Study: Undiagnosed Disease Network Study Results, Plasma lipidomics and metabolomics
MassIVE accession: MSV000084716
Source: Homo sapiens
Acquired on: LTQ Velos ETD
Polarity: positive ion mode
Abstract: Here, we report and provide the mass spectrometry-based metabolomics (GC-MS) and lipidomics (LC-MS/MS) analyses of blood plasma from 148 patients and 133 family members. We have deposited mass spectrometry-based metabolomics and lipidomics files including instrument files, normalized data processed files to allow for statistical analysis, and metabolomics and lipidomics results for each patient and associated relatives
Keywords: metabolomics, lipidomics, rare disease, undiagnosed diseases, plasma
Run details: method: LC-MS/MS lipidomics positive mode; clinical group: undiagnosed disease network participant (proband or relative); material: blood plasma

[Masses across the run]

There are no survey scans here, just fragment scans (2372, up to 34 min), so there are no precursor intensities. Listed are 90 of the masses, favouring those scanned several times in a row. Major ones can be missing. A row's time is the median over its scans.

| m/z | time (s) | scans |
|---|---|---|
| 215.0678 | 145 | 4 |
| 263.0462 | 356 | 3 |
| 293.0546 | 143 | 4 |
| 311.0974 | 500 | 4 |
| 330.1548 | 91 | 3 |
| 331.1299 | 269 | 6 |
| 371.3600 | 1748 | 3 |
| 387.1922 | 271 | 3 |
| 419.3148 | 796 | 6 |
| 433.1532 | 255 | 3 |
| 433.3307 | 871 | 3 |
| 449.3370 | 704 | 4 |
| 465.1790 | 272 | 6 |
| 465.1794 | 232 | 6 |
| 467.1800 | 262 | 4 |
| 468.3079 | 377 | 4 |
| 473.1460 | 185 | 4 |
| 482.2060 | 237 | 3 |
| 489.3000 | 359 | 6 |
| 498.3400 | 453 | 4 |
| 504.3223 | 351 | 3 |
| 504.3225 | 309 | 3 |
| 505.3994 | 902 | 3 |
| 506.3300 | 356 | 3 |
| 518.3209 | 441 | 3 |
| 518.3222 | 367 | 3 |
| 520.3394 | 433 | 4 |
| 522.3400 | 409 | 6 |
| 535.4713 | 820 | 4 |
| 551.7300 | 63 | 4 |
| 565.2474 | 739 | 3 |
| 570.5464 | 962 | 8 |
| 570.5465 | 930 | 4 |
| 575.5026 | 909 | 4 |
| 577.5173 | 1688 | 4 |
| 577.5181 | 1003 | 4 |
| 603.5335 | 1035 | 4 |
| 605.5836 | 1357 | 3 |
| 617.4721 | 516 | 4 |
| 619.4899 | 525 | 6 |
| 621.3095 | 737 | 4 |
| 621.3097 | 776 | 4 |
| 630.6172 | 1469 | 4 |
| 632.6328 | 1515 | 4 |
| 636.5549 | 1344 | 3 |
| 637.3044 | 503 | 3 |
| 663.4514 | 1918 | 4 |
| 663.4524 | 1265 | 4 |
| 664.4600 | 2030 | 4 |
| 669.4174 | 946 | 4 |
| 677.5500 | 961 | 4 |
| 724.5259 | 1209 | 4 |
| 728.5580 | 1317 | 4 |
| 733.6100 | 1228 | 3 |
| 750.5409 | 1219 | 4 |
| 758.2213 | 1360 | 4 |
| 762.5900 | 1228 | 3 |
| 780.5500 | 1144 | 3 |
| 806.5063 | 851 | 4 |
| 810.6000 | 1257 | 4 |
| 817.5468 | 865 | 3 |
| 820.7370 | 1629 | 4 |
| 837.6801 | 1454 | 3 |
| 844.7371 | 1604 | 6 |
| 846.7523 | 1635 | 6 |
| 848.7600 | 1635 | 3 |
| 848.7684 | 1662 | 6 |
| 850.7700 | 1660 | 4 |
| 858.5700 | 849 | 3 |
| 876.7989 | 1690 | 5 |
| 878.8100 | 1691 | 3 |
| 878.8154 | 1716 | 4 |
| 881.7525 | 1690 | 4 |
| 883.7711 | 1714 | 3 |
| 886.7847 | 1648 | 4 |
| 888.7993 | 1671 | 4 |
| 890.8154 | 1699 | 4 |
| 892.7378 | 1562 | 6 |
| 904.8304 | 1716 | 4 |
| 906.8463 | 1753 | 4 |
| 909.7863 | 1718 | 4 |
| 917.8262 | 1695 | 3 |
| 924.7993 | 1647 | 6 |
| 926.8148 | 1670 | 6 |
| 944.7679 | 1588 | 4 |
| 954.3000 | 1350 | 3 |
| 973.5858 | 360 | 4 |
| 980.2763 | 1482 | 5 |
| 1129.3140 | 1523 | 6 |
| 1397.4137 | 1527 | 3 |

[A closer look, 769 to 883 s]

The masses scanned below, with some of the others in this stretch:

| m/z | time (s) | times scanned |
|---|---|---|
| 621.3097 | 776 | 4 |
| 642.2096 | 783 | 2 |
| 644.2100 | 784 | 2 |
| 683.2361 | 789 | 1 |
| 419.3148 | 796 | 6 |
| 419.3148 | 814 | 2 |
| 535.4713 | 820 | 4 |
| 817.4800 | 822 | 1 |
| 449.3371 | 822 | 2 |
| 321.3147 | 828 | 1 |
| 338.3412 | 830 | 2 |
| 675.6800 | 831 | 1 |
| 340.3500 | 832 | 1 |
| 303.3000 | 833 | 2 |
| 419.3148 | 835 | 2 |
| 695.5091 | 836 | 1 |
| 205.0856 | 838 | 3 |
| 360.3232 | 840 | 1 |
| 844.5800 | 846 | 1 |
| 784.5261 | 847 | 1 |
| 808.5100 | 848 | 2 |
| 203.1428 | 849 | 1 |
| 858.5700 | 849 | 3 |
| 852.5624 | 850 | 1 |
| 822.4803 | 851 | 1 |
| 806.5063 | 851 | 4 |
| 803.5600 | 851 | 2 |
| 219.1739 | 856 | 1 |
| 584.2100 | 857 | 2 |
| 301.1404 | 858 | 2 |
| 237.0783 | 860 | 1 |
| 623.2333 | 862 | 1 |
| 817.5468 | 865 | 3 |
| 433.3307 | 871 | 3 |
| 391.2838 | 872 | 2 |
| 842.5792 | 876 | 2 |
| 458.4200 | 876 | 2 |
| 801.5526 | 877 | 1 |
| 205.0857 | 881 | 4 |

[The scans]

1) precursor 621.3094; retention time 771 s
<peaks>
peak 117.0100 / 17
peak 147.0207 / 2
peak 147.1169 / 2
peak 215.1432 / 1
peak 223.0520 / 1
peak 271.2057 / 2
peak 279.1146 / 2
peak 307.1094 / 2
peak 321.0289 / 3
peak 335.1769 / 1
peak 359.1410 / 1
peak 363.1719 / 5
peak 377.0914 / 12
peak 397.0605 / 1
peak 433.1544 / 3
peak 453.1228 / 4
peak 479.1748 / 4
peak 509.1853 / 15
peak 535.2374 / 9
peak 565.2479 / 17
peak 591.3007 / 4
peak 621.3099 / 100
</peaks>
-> Likely formula C33H50O7P2 ([M+H]+, ion C33H51O7P2+). Confidence 0.89. Class: Benzene and substituted derivatives. This scan alone may not settle the call.
Fragment ions: 147.0207 C5H8O3P+; 147.1169 C11H15+; 215.1432 C15H19O+; 223.0520 C11H12O3P+; 271.2057 C19H27O+; 279.1146 C15H20O3P+; 307.1094 C16H20O4P+; 321.0289 C11H15O7P2+; 335.1769 C19H28O3P+; 359.1410 C20H24O4P+; 363.1719 C20H28O4P+; 377.0914 C15H23O7P2+; 397.0605 C17H19O7P2+; 433.1544 C19H31O7P2+; 453.1228 C21H27O7P2+; 479.1748 C24H33O6P2+; 509.1853 C25H35O7P2+; 535.2374 C28H41O6P2+ (C5H10O lost); 565.2479 C29H43O7P2+ (C4H8 lost); 591.3007 C32H49O6P2+ (CH2O lost); 621.3099 precursor
Ranked candidates for C33H50O7P2 [M+H]+: CC(C)(C)c1ccc(OP2OCC3(CO2)COP(=O)(Oc2ccc(C(C)(C)C)cc2C(C)(C)C)OC3)c(C(C)(C)C)c1: 29%; CC(C)(C)c1ccc(OP2(=O)OCC3(CO2)COP(=O)(c2ccc(C(C)(C)C)cc2C(C)(C)C)OC3)c(C(C)(C)C)c1 (in silico): 3%; not listed: 68%

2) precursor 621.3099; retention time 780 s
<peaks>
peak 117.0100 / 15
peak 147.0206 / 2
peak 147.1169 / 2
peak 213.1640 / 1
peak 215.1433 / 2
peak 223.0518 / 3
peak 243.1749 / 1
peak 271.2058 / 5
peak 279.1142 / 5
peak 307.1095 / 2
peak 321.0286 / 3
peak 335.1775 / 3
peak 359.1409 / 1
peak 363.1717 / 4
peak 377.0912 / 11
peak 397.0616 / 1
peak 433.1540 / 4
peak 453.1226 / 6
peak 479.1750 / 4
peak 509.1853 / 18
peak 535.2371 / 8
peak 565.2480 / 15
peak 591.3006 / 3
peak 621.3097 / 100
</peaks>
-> Tentatively CC(C)(C)c1ccc(OP2OCC3(CO2)COP(=O)(Oc2ccc(C(C)(C)C)cc2C(C)(C)C)OC3)c(C(C)(C)C)c1 (C33H50O7P2, [M+H]+). Confidence 0.55.
Fragment ions: 147.0206 C5H8O3P+; 147.1169 C11H15+; 213.1640 C16H21+; 215.1433 C15H19O+; 223.0518 C11H12O3P+; 243.1749 C17H23O+; 271.2058 C19H27O+; 279.1142 C15H20O3P+; 307.1095 C16H20O4P+; 321.0286 C11H15O7P2+; 335.1775 C19H28O3P+; 359.1409 C20H24O4P+; 363.1717 C20H28O4P+; 377.0912 C15H23O7P2+; 433.1540 C19H31O7P2+; 453.1226 C21H27O7P2+; 479.1750 C24H33O6P2+; 509.1853 C25H35O7P2+; 535.2371 C28H41O6P2+ (C5H10O lost); 565.2480 C29H43O7P2+ (C4H8 lost); 591.3006 C32H49O6P2+ (CH2O lost); 621.3097 precursor
Ranked candidates for C33H50O7P2 [M+H]+: CC(C)(C)c1ccc(OP2OCC3(CO2)COP(=O)(Oc2ccc(C(C)(C)C)cc2C(C)(C)C)OC3)c(C(C)(C)C)c1: 55%; not listed: 45%

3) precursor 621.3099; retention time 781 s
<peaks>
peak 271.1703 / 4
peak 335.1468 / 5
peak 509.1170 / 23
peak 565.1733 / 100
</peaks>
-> The ion is C33H51O7P2+. This scan alone may not settle the call. Some main peaks are unassigned, so the spectrum may be mixed.

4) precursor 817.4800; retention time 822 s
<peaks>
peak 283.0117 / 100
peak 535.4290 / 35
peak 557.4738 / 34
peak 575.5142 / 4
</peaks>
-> Ion formula probably C40H75NaO13P+. This scan alone may not settle the call.

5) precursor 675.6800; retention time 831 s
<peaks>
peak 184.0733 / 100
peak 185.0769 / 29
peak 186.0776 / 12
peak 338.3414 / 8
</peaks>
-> Reads as inorganic or metal-containing ion. This scan alone may not settle the call. Confidence 0.72.

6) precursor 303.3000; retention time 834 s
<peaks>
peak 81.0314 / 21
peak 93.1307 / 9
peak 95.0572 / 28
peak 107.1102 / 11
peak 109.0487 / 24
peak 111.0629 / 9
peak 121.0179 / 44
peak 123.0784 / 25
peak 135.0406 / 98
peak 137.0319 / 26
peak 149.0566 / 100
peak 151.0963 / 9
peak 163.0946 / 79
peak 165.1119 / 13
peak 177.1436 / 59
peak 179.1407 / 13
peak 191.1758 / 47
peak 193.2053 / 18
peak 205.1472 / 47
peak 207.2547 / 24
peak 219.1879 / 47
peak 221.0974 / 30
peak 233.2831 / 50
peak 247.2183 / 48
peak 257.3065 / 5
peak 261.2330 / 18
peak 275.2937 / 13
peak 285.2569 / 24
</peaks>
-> No confident formula. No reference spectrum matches.

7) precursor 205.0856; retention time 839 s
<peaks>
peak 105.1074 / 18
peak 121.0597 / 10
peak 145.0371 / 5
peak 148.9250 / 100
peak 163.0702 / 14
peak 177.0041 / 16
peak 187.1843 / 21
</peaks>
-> Ion formula probably C12H13O3+. This scan alone may not settle the call. Some main peaks are unassigned, so the spectrum may be mixed.

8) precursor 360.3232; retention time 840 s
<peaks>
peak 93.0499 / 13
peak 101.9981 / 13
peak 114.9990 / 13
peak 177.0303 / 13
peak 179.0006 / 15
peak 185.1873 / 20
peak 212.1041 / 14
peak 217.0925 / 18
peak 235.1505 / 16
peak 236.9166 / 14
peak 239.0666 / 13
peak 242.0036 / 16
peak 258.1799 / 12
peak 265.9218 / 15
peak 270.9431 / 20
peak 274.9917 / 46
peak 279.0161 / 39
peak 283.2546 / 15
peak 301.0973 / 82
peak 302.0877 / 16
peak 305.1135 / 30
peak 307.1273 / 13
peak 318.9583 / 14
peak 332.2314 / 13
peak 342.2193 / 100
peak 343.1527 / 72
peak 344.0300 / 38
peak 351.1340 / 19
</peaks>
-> Ion formula probably C22H43NNaO+. Another ion of the same compound would help confirm this.

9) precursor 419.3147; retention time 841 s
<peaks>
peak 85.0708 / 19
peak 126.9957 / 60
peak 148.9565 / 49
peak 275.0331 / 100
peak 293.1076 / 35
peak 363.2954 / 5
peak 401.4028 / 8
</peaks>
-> Ion formula probably C26H43O4+. This scan alone may not settle the call. Some main peaks are unassigned, so the spectrum may be mixed.

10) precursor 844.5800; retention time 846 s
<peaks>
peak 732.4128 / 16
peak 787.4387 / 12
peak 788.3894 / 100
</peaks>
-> Ion formula probably C49H83NO8P+. This scan alone may not settle the call. Some main peaks are unassigned, so the spectrum may be mixed.

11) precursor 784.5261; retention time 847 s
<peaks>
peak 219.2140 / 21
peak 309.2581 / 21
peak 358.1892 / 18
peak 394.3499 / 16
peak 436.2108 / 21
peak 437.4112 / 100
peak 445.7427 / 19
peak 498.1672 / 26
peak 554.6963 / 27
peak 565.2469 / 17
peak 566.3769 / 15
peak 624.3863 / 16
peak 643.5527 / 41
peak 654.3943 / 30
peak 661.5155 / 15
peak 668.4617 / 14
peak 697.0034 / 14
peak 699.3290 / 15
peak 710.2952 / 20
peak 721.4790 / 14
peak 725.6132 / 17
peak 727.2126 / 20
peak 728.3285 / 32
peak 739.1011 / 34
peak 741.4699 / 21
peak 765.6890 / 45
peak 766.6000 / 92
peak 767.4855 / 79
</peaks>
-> Ion formula probably C48H70N3O6+. Another ion of the same compound would help confirm this.

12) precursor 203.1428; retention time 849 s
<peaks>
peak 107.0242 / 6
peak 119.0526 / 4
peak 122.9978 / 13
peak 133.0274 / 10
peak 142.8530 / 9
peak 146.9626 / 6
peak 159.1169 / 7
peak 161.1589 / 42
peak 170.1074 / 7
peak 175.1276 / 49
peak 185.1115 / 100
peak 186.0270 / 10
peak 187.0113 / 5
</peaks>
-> Ion formula probably C14H19O+. May be an in-source fragment. Some main peaks are unassigned, so the spectrum may be mixed.

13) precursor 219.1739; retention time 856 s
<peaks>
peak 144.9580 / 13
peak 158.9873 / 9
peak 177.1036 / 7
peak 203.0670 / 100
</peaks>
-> The ion is C15H23O+. This scan alone may not settle the call. Some main peaks are unassigned, so the spectrum may be mixed.

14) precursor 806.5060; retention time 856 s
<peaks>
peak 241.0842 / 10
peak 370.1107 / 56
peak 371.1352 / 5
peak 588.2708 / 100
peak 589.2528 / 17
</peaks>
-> Ion formula probably C48H69N3NaO6+. This scan alone may not settle the call. Some main peaks are unassigned, so the spectrum may be mixed.

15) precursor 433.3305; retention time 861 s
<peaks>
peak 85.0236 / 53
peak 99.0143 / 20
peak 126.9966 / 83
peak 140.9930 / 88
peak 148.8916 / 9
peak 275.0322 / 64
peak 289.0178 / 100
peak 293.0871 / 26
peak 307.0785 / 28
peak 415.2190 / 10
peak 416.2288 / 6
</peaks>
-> Ion formula probably C27H45O4+. This scan alone may not settle the call. Some main peaks are unassigned, so the spectrum may be mixed.

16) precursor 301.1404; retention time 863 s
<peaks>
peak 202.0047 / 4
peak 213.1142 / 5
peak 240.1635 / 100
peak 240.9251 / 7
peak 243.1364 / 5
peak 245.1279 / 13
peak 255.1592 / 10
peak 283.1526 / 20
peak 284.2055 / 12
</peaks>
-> The ion is C16H22NaO4+. Another ion of the same compound would help confirm this.

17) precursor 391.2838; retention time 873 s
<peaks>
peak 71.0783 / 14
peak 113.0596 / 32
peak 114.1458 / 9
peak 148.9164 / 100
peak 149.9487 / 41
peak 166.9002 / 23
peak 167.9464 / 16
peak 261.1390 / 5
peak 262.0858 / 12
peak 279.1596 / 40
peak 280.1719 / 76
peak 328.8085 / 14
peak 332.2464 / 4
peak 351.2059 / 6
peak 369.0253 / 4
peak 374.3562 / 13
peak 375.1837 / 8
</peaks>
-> Ion formula probably C24H39O4+. Some main peaks are unassigned, so the spectrum may be mixed.

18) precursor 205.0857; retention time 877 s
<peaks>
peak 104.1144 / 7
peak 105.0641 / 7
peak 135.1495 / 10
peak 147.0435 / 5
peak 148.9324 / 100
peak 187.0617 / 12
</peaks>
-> Ion formula probably C12H13O3+. This scan alone may not settle the call. Some main peaks are unassigned, so the spectrum may be mixed.

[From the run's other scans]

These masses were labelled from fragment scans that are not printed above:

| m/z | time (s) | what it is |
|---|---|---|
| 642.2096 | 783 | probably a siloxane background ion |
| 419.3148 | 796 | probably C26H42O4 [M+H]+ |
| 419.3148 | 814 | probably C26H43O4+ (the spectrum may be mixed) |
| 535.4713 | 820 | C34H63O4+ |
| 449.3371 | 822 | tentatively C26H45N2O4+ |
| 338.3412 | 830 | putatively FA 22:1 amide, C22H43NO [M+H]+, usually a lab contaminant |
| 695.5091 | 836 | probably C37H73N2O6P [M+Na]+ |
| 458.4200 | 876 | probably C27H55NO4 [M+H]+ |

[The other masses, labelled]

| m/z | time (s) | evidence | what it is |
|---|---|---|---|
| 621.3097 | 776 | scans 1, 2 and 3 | tentatively CC(C)(C)c1ccc(OP2OCC3(CO2)COP(=O)(Oc2ccc(C(C)(C)C)cc2C(C)(C)C)OC3)c(C(C)(C)C)c1, C33H50O7P2 [M+H]+, usually a lab contaminant |
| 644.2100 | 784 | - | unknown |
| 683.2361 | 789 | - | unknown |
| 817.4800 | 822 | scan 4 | tentatively C40H75NaO13P+ |
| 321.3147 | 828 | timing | probably [M+H-NH3]+ of the molecule that gives 338.3412 (putatively FA 22:1 amide), usually a lab contaminant |
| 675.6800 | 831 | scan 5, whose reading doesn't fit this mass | unknown |
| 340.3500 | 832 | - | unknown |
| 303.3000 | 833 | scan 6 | unknown |
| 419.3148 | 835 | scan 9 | tentatively C26H43O4+ (the spectrum may be mixed) |
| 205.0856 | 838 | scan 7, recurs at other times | tentatively C12H13O3+ (the spectrum may be mixed) (perhaps background, or a peak's tail) |
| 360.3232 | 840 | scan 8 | tentatively C22H43NNaO+ |
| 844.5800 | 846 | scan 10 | tentatively C49H83NO8P+ (the spectrum may be mixed) |
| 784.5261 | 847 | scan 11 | tentatively C48H70N3O6+ |
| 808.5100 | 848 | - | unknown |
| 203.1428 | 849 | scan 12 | tentatively C14H19O+ (the spectrum may be mixed) |
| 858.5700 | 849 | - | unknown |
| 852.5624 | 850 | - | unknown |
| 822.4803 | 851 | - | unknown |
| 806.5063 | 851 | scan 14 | tentatively C48H69N3NaO6+ (the spectrum may be mixed) |
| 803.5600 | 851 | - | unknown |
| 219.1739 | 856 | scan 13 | probably C15H23O+ (the spectrum may be mixed) |
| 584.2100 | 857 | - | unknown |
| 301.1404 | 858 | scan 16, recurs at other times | probably C16H22NaO4+ (perhaps background, or a peak's tail) |
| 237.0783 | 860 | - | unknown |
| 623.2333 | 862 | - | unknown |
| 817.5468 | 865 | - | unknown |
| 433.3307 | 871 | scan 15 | tentatively C27H45O4+ (the spectrum may be mixed) |
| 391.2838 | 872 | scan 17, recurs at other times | tentatively C24H39O4+ (the spectrum may be mixed) (perhaps background, or a peak's tail) |
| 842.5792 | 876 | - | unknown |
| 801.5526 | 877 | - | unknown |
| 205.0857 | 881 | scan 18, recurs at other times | tentatively C12H13O3+ (the spectrum may be mixed) (perhaps background, or a peak's tail) |

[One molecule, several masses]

- At 830 s, 2 masses probably come from one molecule, putatively FA 22:1 amide (C22H43NO), usually a lab contaminant: 338.3412 [M+H]+ and 321.3147 [M+H-NH3]+.